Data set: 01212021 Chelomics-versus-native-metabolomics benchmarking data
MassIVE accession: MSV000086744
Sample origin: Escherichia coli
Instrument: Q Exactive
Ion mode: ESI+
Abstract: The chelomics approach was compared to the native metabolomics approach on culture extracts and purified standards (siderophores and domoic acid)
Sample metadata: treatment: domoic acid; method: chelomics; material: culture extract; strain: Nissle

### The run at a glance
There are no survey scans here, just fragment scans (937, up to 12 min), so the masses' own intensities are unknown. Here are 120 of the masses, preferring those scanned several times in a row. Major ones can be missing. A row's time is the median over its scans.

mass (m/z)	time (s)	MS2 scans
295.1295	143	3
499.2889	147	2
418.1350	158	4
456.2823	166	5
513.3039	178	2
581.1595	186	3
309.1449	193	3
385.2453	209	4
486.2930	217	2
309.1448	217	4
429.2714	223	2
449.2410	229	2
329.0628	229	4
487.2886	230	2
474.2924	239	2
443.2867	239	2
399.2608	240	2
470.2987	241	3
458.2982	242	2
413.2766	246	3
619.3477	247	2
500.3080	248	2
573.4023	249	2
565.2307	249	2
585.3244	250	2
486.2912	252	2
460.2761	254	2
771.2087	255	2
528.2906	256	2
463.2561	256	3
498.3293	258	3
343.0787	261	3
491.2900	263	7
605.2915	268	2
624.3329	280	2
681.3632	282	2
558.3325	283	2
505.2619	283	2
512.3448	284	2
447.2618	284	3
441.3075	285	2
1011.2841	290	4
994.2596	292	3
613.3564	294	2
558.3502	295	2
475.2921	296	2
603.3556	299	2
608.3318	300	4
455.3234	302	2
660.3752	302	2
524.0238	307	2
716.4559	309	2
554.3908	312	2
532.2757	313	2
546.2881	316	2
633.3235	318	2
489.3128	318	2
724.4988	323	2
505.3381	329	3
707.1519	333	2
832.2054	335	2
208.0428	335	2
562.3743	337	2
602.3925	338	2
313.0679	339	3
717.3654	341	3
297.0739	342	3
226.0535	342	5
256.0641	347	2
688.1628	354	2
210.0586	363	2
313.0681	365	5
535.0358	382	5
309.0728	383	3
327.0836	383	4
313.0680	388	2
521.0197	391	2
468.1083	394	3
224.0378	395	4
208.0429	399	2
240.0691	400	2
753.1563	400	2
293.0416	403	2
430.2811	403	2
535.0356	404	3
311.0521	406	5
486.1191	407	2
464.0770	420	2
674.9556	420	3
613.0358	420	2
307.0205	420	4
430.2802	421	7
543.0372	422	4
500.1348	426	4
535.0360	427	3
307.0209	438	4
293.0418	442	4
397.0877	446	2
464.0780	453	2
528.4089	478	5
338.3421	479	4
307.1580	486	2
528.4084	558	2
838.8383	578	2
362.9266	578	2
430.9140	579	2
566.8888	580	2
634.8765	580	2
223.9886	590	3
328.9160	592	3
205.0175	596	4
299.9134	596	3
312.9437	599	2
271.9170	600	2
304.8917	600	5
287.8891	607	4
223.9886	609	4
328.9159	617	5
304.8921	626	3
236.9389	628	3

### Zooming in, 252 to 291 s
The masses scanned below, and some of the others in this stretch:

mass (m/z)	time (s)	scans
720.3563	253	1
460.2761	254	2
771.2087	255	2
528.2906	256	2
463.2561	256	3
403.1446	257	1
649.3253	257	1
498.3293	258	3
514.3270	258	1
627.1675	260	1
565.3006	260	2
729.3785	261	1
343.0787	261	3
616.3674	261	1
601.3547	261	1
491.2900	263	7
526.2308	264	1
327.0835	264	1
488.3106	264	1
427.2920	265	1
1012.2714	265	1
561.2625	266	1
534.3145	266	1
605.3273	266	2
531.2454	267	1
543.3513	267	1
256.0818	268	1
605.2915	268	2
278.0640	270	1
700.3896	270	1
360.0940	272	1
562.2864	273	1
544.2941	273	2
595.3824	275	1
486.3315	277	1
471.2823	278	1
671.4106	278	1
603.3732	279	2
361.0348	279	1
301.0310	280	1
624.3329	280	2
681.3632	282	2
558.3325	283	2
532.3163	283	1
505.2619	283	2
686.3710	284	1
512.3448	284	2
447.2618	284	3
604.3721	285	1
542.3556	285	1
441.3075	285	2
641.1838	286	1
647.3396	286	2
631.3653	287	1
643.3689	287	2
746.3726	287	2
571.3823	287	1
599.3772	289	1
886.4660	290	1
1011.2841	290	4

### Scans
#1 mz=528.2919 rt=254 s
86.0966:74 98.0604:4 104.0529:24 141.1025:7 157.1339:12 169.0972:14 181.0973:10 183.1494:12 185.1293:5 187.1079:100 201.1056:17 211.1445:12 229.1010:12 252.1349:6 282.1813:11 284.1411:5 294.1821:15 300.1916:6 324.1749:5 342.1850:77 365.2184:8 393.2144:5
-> By mass alone: 169.0972 C8H13N2O2+, 157.1339 C8H17N2O+, 141.1025 C7H13N2O+, 86.0966 C5H12N+. Commonly read as 86.0966 (leucine or isoleucine immonium), though other structures fit.

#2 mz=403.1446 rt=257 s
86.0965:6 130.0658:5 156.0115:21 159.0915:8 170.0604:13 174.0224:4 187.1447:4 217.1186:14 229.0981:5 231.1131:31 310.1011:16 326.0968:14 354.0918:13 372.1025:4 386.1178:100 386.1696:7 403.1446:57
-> Precursor loses NH3 to 386.1178. Candidate ion formulas, none certain: C19H23N4O4S+, score 0.83. If right, neutral C19H22N4O4S, [M+H]+. Assuming C19H23N4O4S+: fragments: 386.1178 C19H20N3O4S+, 372.1025 C18H18N3O4S+, 354.0918 C18H16N3O3S+, 326.0968 C17H16N3O2S+, 310.1011 C17H16N3OS+, 231.1131 C13H15N2O2+, 229.0981 C13H13N2O2+, 217.1186 C9H17N2O4+, 174.0224 C6H8NO3S+, 159.0915 C10H11N2+, 156.0115 C6H6NO2S+, 130.0658 C9H8N+, 86.0965 C5H12N+.

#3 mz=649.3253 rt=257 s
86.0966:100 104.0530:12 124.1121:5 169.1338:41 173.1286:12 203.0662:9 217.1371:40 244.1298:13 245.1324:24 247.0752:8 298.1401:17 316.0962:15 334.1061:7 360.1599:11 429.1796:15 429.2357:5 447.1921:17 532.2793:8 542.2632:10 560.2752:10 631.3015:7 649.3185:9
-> Ion formula probably C27H49N6O10S+. The call may need more than this one scan. Confidence 0.54.
Fragment ions:
  649.3185 C27H49N6O10S+ (precursor)
  560.2752 C24H42N5O8S+ loss of C3H7NO2
  542.2632 C24H40N5O7S+ loss of C3H9NO3
  447.1921 C18H31N4O7S+
  429.2357 C19H33N4O7+
  360.1599 C15H26N3O5S+
  298.1401 C13H20N3O5+
  244.1298 C10H18N3O4+
  217.1371 C10H21N2OS+
  203.0662 C7H11N2O5+
  173.1286 C8H17N2O2+
  169.1338 C9H17N2O+
  124.1121 C8H14N+
  104.0530 C4H10NS+
  86.0966 C5H12N+

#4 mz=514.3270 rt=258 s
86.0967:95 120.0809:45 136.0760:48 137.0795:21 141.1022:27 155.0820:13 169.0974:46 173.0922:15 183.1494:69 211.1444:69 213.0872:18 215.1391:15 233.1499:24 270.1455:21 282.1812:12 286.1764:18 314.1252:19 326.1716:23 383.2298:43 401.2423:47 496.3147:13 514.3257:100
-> C24H44N5O7+; most likely C24H43N5O7 as [M+H]+. No structure assigned. Confidence 0.81. Likely class: Polypeptides.
Fragment ions:
  514.3257 C24H44N5O7+ (precursor)
  496.3147 C24H42N5O6+ loss of H2O
  383.2298 C18H31N4O5+ loss of C6H13NO2
  326.1716 C15H24N3O5+ loss of C9H20N2O2
  286.1764 C13H24N3O4+
  282.1812 C14H24N3O3+
  270.1455 C12H20N3O4+
  233.1499 C10H21N2O4+
  215.1391 C10H19N2O3+
  213.0872 C9H13N2O4+
  211.1444 C11H19N2O2+
  183.1494 C10H19N2O+
  173.0922 C7H13N2O3+
  169.0974 C8H13N2O2+
  155.0820 C7H11N2O2+
  141.1022 C7H13N2O+
  136.0760 C8H10NO+
  120.0809 C8H10N+
  86.0967 C5H12N+

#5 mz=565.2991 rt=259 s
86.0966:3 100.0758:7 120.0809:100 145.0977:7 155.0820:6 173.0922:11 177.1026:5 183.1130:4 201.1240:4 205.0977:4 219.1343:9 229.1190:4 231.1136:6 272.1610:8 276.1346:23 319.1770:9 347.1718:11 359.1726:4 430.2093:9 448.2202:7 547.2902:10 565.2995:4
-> Ion formula probably C26H41N6O8+. Confidence 0.68.
Fragment ions:
  565.2995 C26H41N6O8+ (precursor)
  547.2902 C26H39N6O7+ loss of H2O
  448.2202 C21H30N5O6+ loss of C5H11NO2
  430.2093 C21H28N5O5+ loss of C5H13NO3
  319.1770 C16H23N4O3+
  276.1346 C14H18N3O3+
  272.1610 C12H22N3O4+
  231.1136 C13H15N2O2+
  219.1343 C9H19N2O4+
  201.1240 C9H17N2O3+
  183.1130 C9H15N2O2+
  177.1026 C10H13N2O+
  173.0922 C7H13N2O3+
  155.0820 C7H11N2O2+
  145.0977 C6H13N2O2+
  120.0809 C8H10N+
  100.0758 C5H10NO+

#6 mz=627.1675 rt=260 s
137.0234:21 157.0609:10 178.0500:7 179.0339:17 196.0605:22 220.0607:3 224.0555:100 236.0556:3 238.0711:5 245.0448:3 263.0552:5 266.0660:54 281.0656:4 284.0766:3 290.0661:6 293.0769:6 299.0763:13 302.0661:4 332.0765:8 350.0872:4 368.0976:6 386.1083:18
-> C26H31N2O16+; most likely C26H30N2O16 as [M+H]+. No structure assigned. Confidence 0.99. Likely class: Peptidomimetics.
Possible structures for C26H30N2O16 [M+H]+ (probability):
  O=C(NC(COC(=O)C(CO)NC(=O)c1cccc(O)c1O)C(=O)O)c1cc(C2OC(CO)C(O)C(O)C2O)cc(O)c1O, p=0.20
  O=C(NC(COC(=O)C(CO)NC(=O)c1cc(C2OC(CO)C(O)C(O)C2O)cc(O)c1O)C(=O)O)c1cccc(O)c1O, p=0.12
  something else, p=0.68
Fragment ions:
  386.1083 C16H20NO10+
  368.0976 C16H18NO9+
  332.0765 C16H14NO7+
  299.0763 C13H15O8+
  293.0769 C13H13N2O6+
  290.0661 C14H12NO6+
  281.0656 C13H13O7+
  266.0660 C12H12NO6+
  263.0552 C13H11O6+
  238.0711 C11H12NO5+
  224.0555 C10H10NO5+
  196.0605 C9H10NO4+
  179.0339 C9H7O4+
  178.0500 C9H8NO3+
  157.0609 C6H9N2O3+
  137.0234 C7H5O3+

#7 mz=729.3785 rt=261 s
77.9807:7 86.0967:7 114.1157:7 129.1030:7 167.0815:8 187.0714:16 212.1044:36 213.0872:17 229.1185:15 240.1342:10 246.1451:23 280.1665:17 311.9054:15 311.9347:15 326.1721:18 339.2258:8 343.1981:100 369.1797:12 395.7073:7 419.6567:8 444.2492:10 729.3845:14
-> By mass alone: 167.0815 C8H11N2O2+, 129.1030 C6H13N2O+, 86.0967 C5H12N+.

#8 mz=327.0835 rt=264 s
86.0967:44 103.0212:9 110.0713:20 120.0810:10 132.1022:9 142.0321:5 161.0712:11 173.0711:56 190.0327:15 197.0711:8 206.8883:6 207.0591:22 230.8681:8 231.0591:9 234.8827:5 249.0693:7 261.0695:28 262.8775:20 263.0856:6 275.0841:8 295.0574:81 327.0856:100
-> Precursor loses CH4O to 295.0574. Candidate ion formulas, none certain: C14H19N2O3S2+, score 0.70. If right, neutral C14H18N2O3S2, [M+H]+. Assuming C14H19N2O3S2+: assigned ions: 295.0574 C13H15N2O2S2+, 263.0856 C13H15N2O2S+, 261.0695 C13H13N2O2S+, 249.0693 C12H13N2O2S+, 231.0591 C12H11N2OS+, 207.0591 C10H11N2OS+, 197.0711 C12H9N2O+, 190.0327 C10H8NOS+, 173.0711 C10H9N2O+, 161.0712 C9H9N2O+, 142.0321 C6H8NOS+, 132.1022 C6H14NO2+, 120.0810 C8H10N+, 103.0212 C4H7OS+, 86.0967 C5H12N+.

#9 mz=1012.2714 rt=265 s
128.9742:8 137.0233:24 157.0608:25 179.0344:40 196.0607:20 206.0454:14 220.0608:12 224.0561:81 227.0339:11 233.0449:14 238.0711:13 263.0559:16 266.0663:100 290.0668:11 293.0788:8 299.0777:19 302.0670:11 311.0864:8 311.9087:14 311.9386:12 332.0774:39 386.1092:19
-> [M+H]+ of C42H49N3O26; a weak lead is O=C(NC(COC(=O)C(COC(=O)C(CO)NC(=O)c1cc(C2OC(CO)C(O)C(O)C2O)cc(O)c1O)NC(=O)c1cc(C2OC(CO)C(O)C(O)C2O)cc(O)c1O)C(=O)O)c1cccc(O)c1O or something close to it. Confidence 0.50.
Fragment ions:
  386.1092 C16H20NO10+
  332.0774 C16H14NO7+
  302.0670 C15H12NO6+
  299.0777 C13H15O8+
  290.0668 C14H12NO6+
  266.0663 C12H12NO6+
  263.0559 C13H11O6+
  238.0711 C11H12NO5+
  233.0449 C12H9O5+
  227.0339 C13H7O4+
  224.0561 C10H10NO5+
  220.0608 C11H10NO4+
  206.0454 C10H8NO4+
  196.0607 C9H10NO4+
  179.0344 C9H7O4+
  157.0608 C6H9N2O3+
  137.0233 C7H5O3+

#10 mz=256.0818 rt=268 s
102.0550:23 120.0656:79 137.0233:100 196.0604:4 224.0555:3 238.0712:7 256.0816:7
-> [M+H]+ of C11H13NO6; a weak lead is methyl 2-[(2,3-dihydroxybenzoyl)amino]-3-hydroxypropanoate, COC(=O)C(CO)NC(=O)c1cccc(O)c1O or something close to it. Confidence 0.68. Likely class: Benzene and substituted derivatives.
Possible structures for C11H13NO6 [M+H]+ (probability):
  methyl 2-[(2,3-dihydroxybenzoyl)amino]-3-hydroxypropanoate, COC(=O)C(CO)NC(=O)c1cccc(O)c1O, p=0.30
  methyl 3-[(2,3-dihydroxybenzoyl)amino]-2-hydroxypropanoate, COC(=O)C(O)CNC(=O)c1cccc(O)c1O, p=0.05
  methyl 2-[(2,6-dihydroxybenzoyl)amino]-3-hydroxypropanoate, COC(=O)C(CO)NC(=O)c1c(O)cccc1O, p=0.04
  something else, p=0.61
Fragment ions:
  256.0816 C11H14NO6+ (precursor)
  238.0712 C11H12NO5+ loss of H2O
  196.0604 C9H10NO4+ loss of C2H4O2
  137.0233 C7H5O3+ loss of C4H9NO3
  120.0656 C4H10NO3+ loss of C7H4O3
  102.0550 C4H8NO2+ loss of C7H6O4

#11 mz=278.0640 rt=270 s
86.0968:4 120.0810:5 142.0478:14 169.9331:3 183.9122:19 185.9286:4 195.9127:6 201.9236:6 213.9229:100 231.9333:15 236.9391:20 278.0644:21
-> Appears at about the same time as scan 10, and together they fit one molecule, C11H13NO6, as [M+H]+ there and [M+Na]+ here. The ion is then C11H13NNaO6+.

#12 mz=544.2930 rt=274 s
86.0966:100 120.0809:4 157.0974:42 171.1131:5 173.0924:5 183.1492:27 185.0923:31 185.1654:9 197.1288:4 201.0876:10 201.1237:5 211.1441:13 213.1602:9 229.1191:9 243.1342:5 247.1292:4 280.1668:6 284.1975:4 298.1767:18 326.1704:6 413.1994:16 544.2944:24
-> By mass alone: 171.1131 C8H15N2O2+, 157.0974 C7H13N2O2+, 86.0966 C5H12N+. Commonly read as 86.0966 (leucine or isoleucine immonium), though other structures fit. Candidate ion formulas, none certain: C31H38N5O4+, score 0.08.

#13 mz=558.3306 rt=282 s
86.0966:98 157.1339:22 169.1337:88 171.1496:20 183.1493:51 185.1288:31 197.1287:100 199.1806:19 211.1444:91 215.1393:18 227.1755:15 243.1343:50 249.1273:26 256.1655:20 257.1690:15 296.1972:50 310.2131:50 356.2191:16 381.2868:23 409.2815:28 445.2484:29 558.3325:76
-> C26H48N5O6S+; most likely C26H47N5O6S as [M+H]+. No structure assigned. Confidence 0.82.
Fragment ions:
  558.3325 C26H48N5O6S+ (precursor)
  445.2484 C20H37N4O5S+ loss of C6H11NO
  409.2815 C21H37N4O4+ loss of C5H11NO2S
  381.2868 C20H37N4O3+ loss of C6H11NO3S
  356.2191 C17H30N3O5+
  310.2131 C16H28N3O3+
  296.1972 C15H26N3O3+
  257.1690 C13H25N2OS+
  256.1655 C12H22N3O3+
  243.1343 C11H19N2O4+
  227.1755 C12H23N2O2+
  215.1393 C10H19N2O3+
  211.1444 C11H19N2O2+
  199.1806 C11H23N2O+
  197.1287 C10H17N2O2+
  185.1288 C9H17N2O2+
  183.1493 C10H19N2O+
  171.1496 C9H19N2O+
  169.1337 C9H17N2O+
  157.1339 C8H17N2O+
  86.0966 C5H12N+

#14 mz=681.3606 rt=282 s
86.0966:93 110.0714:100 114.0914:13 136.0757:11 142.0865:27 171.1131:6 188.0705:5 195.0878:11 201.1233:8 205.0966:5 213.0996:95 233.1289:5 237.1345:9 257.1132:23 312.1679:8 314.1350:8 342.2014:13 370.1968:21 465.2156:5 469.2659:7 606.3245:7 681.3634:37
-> By mass alone: 171.1131 C8H15N2O2+, 142.0865 C7H12NO2+, 136.0757 C8H10NO+, 114.0914 C6H12NO+, 110.0714 C5H8N3+, 86.0966 C5H12N+. Commonly read as 110.0714 (histidine immonium), 86.0966 (leucine or isoleucine immonium), though other structures fit.

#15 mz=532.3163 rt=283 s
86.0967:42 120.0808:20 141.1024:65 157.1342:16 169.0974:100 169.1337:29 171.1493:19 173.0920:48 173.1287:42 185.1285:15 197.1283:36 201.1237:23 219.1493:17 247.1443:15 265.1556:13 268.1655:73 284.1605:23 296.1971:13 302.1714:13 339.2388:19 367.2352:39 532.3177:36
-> By mass alone: 173.1287 C8H17N2O2+, 173.0920 C7H13N2O3+, 171.1493 C9H19N2O+, 169.1337 C9H17N2O+, 169.0974 C8H13N2O2+, 157.1342 C8H17N2O+, 141.1024 C7H13N2O+, 120.0808 C8H10N+, 86.0967 C5H12N+. Commonly read as 120.0808 (phenylalanine immonium), 86.0967 (leucine or isoleucine immonium), though other structures fit.

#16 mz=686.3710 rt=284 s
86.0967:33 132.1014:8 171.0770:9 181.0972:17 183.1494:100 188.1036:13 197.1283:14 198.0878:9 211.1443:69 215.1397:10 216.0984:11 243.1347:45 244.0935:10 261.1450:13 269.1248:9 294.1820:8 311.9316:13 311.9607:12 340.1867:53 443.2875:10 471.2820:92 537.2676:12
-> By mass alone: 171.0770 C7H11N2O3+, 86.0967 C5H12N+. Commonly read as 86.0967 (leucine or isoleucine immonium), though other structures fit.

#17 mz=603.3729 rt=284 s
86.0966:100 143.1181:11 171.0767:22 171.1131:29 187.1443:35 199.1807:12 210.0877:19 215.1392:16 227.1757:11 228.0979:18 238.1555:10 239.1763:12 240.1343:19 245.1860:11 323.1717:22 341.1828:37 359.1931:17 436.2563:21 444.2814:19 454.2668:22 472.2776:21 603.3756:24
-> C27H51N6O9+; most likely C27H50N6O9 as [M+H]+. No structure assigned. Confidence 0.91.
Fragment ions:
  603.3756 C27H51N6O9+ (precursor)
  472.2776 C21H38N5O7+ loss of C6H13NO2
  454.2668 C21H36N5O6+ loss of C6H15NO3
  444.2814 C20H38N5O6+ loss of C7H13NO3
  436.2563 C20H38NO9+ loss of C7H13N5
  359.1931 C15H27N4O6+
  341.1828 C15H25N4O5+
  245.1860 C12H25N2O3+
  240.1343 C11H18N3O3+
  239.1763 C13H23N2O2+
  238.1555 C12H20N3O2+
  228.0979 C9H14N3O4+
  227.1757 C12H23N2O2+
  215.1392 C10H19N2O3+
  210.0877 C9H12N3O3+
  199.1807 C11H23N2O+
  187.1443 C9H19N2O2+
  171.1131 C8H15N2O2+
  171.0767 C7H11N2O3+
  143.1181 C7H15N2O+
  86.0966 C5H12N+

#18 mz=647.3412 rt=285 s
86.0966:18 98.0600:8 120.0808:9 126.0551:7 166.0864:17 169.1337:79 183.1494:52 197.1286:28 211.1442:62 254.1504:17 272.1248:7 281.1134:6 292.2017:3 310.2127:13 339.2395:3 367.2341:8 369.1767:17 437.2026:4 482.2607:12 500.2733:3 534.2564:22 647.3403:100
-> C31H47N6O9+; most likely C31H46N6O9 as [M+H]+. No structure assigned. Confidence 0.82.
Fragment ions:
  647.3403 C31H47N6O9+ (precursor)
  534.2564 C25H36N5O8+ loss of C6H11NO
  482.2607 C22H36N5O7+ loss of C9H11NO2
  437.2026 C20H29N4O7+
  369.1767 C16H25N4O6+
  310.2127 C16H28N3O3+
  292.2017 C16H26N3O2+
  281.1134 C13H17N2O5+
  272.1248 C11H18N3O5+
  254.1504 C12H20N3O3+
  211.1442 C11H19N2O2+
  197.1286 C10H17N2O2+
  183.1494 C10H19N2O+
  169.1337 C9H17N2O+
  166.0864 C9H12NO2+
  126.0551 C6H8NO2+
  120.0808 C8H10N+
  98.0600 C5H8NO+
  86.0966 C5H12N+

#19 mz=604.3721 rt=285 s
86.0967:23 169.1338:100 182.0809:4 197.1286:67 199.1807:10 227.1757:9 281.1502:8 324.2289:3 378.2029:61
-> C31H50N5O7+; most likely C31H49N5O7 as [M+H]+. No structure assigned. Confidence 0.98. Likely class: Polypeptides.
Fragment ions:
  378.2029 C19H28N3O5+
  281.1502 C14H21N2O4+
  227.1757 C12H23N2O2+
  199.1807 C11H23N2O+
  197.1286 C10H17N2O2+
  182.0809 C9H12NO3+
  169.1338 C9H17N2O+
  86.0967 C5H12N+

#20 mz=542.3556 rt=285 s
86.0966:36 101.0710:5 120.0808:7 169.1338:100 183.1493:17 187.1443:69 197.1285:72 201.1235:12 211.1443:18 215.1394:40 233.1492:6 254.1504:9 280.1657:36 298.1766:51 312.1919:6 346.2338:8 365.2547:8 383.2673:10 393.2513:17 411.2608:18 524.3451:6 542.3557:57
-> C26H48N5O7+; most likely C26H47N5O7 as [M+H]+. No structure assigned. Confidence 0.94.
Fragment ions:
  542.3557 C26H48N5O7+ (precursor)
  524.3451 C26H46N5O6+ loss of H2O
  411.2608 C20H35N4O5+ loss of C6H13NO2
  346.2338 C16H32N3O5+ loss of C10H16N2O2
  312.1919 C15H26N3O4+
  298.1766 C14H24N3O4+
  280.1657 C14H22N3O3+
  254.1504 C12H20N3O3+
  233.1492 C10H21N2O4+
  215.1394 C10H19N2O3+
  211.1443 C11H19N2O2+
  201.1235 C9H17N2O3+
  197.1285 C10H17N2O2+
  187.1443 C9H19N2O2+
  183.1493 C10H19N2O+
  169.1338 C9H17N2O+
  120.0808 C8H10N+
  101.0710 C4H9N2O+
  86.0966 C5H12N+

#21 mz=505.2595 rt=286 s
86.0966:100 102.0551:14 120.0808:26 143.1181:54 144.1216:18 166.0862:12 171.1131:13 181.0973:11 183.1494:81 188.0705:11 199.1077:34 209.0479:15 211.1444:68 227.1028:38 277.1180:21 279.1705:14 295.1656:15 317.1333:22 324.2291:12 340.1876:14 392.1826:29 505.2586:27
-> By mass alone: 171.1131 C8H15N2O2+, 143.1181 C7H15N2O+, 120.0808 C8H10N+, 102.0551 C4H8NO2+, 86.0966 C5H12N+. Commonly read as 120.0808 (phenylalanine immonium), 86.0966 (leucine or isoleucine immonium), though other structures fit.

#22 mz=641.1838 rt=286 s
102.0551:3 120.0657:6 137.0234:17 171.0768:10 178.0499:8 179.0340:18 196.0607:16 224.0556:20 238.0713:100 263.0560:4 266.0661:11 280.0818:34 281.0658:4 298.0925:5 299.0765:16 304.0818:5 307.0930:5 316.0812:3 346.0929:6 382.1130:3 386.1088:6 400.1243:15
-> By mass alone: 171.0768 C7H11N2O3+, 120.0657 C4H10NO3+. Candidate ion formulas, none certain: C27H33N2O16+, score 0.41.

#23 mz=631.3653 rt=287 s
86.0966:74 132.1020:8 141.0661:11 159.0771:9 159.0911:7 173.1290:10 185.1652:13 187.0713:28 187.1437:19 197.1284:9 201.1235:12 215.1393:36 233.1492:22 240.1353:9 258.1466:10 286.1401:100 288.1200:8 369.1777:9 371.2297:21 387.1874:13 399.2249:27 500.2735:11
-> By mass alone: 173.1290 C8H17N2O2+, 159.0771 C6H11N2O3+, 141.0661 C6H9N2O2+, 132.1020 C6H14NO2+, 86.0966 C5H12N+. Commonly read as 86.0966 (leucine or isoleucine immonium), though other structures fit. Candidate ion formulas, none certain: C28H51N6O10+, score 0.10.

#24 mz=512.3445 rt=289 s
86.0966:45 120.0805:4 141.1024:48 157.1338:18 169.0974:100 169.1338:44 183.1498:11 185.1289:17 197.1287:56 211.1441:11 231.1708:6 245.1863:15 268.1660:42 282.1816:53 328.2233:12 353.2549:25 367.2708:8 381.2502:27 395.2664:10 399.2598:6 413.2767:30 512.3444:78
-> C25H46N5O6+; most likely C25H45N5O6 as [M+H]+. No structure assigned. Confidence 0.98.
Fragment ions:
  512.3444 C25H46N5O6+ (precursor)
  413.2767 C20H37N4O5+ loss of C5H9NO
  399.2598 C19H35N4O5+ loss of C6H11NO
  395.2664 C20H35N4O4+ loss of C5H11NO2
  381.2502 C19H33N4O4+ loss of C6H13NO2
  367.2708 C19H35N4O3+ loss of C6H11NO3
  353.2549 C18H33N4O3+ loss of C7H13NO3
  328.2233 C16H30N3O4+ loss of C9H16N2O2
  282.1816 C14H24N3O3+
  268.1660 C13H22N3O3+
  245.1863 C12H25N2O3+
  231.1708 C11H23N2O3+
  211.1441 C11H19N2O2+
  197.1287 C10H17N2O2+
  185.1289 C9H17N2O2+
  183.1498 C10H19N2O+
  169.1338 C9H17N2O+
  169.0974 C8H13N2O2+
  157.1338 C8H17N2O+
  141.1024 C7H13N2O+
  120.0805 C8H10N+
  86.0966 C5H12N+

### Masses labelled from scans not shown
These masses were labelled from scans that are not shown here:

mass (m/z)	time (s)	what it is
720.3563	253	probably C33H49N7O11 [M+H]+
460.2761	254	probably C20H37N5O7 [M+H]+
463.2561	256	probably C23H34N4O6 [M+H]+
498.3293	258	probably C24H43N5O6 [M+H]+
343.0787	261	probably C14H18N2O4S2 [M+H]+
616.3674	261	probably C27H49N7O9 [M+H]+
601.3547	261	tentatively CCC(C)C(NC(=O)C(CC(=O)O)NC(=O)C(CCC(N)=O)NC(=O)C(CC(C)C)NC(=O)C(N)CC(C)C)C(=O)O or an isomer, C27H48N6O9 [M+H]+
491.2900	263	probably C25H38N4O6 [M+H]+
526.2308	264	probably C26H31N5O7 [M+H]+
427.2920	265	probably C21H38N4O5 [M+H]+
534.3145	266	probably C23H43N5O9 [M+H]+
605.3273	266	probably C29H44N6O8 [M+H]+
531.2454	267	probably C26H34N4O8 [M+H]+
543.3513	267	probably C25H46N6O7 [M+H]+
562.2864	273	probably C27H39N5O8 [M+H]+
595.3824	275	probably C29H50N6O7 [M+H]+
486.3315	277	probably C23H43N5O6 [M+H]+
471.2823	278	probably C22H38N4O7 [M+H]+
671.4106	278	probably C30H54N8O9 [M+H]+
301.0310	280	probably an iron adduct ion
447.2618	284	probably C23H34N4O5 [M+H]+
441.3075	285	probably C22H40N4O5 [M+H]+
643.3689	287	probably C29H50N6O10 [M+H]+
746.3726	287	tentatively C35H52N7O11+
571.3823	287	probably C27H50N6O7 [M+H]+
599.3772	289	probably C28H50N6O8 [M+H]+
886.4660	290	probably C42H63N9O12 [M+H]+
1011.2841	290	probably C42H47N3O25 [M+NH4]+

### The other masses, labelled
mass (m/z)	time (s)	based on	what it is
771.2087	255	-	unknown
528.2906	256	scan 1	unknown
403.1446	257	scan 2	unknown
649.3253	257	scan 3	tentatively C27H49N6O10S+
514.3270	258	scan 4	probably C24H43N5O7 [M+H]+
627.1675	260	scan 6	probably C26H30N2O16 [M+H]+
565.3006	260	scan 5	tentatively C26H41N6O8+
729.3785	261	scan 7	unknown
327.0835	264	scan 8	unknown
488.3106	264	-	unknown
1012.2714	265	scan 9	tentatively O=C(NC(COC(=O)C(COC(=O)C(CO)NC(=O)c1cc(C2OC(CO)C(O)C(O)C2O)cc(O)c1O)NC(=O)c1cc(C2OC(CO)C(O)C(O)C2O)cc(O)c1O)C(=O)O)c1cccc(O)c1O or an isomer, C42H49N3O26 [M+H]+
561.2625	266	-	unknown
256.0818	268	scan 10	tentatively methyl 2-[(2,3-dihydroxybenzoyl)amino]-3-hydroxypropanoate or an isomer, C11H13NO6 [M+H]+
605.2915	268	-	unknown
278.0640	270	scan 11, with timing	probably [M+Na]+ of the molecule that gives 256.0818 (C11H13NO6)
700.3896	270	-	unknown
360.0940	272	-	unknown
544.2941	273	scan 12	unknown
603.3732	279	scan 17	probably C27H50N6O9 [M+H]+
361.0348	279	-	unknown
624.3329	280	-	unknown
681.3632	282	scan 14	unknown
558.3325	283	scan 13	probably C26H47N5O6S [M+H]+
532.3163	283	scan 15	unknown
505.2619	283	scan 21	unknown
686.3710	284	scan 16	unknown
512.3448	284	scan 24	probably C25H45N5O6 [M+H]+
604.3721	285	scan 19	probably C31H49N5O7 [M+H]+
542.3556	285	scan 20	probably C26H47N5O7 [M+H]+
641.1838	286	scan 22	unknown
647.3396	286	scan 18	probably C31H46N6O9 [M+H]+
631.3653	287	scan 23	unknown

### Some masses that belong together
- At 268 s, 2 masses probably come from one molecule, tentatively methyl 2-[(2,3-dihydroxybenzoyl)amino]-3-hydroxypropanoate or an isomer (C11H13NO6): 256.0818 [M+H]+ and 278.0640 [M+Na]+.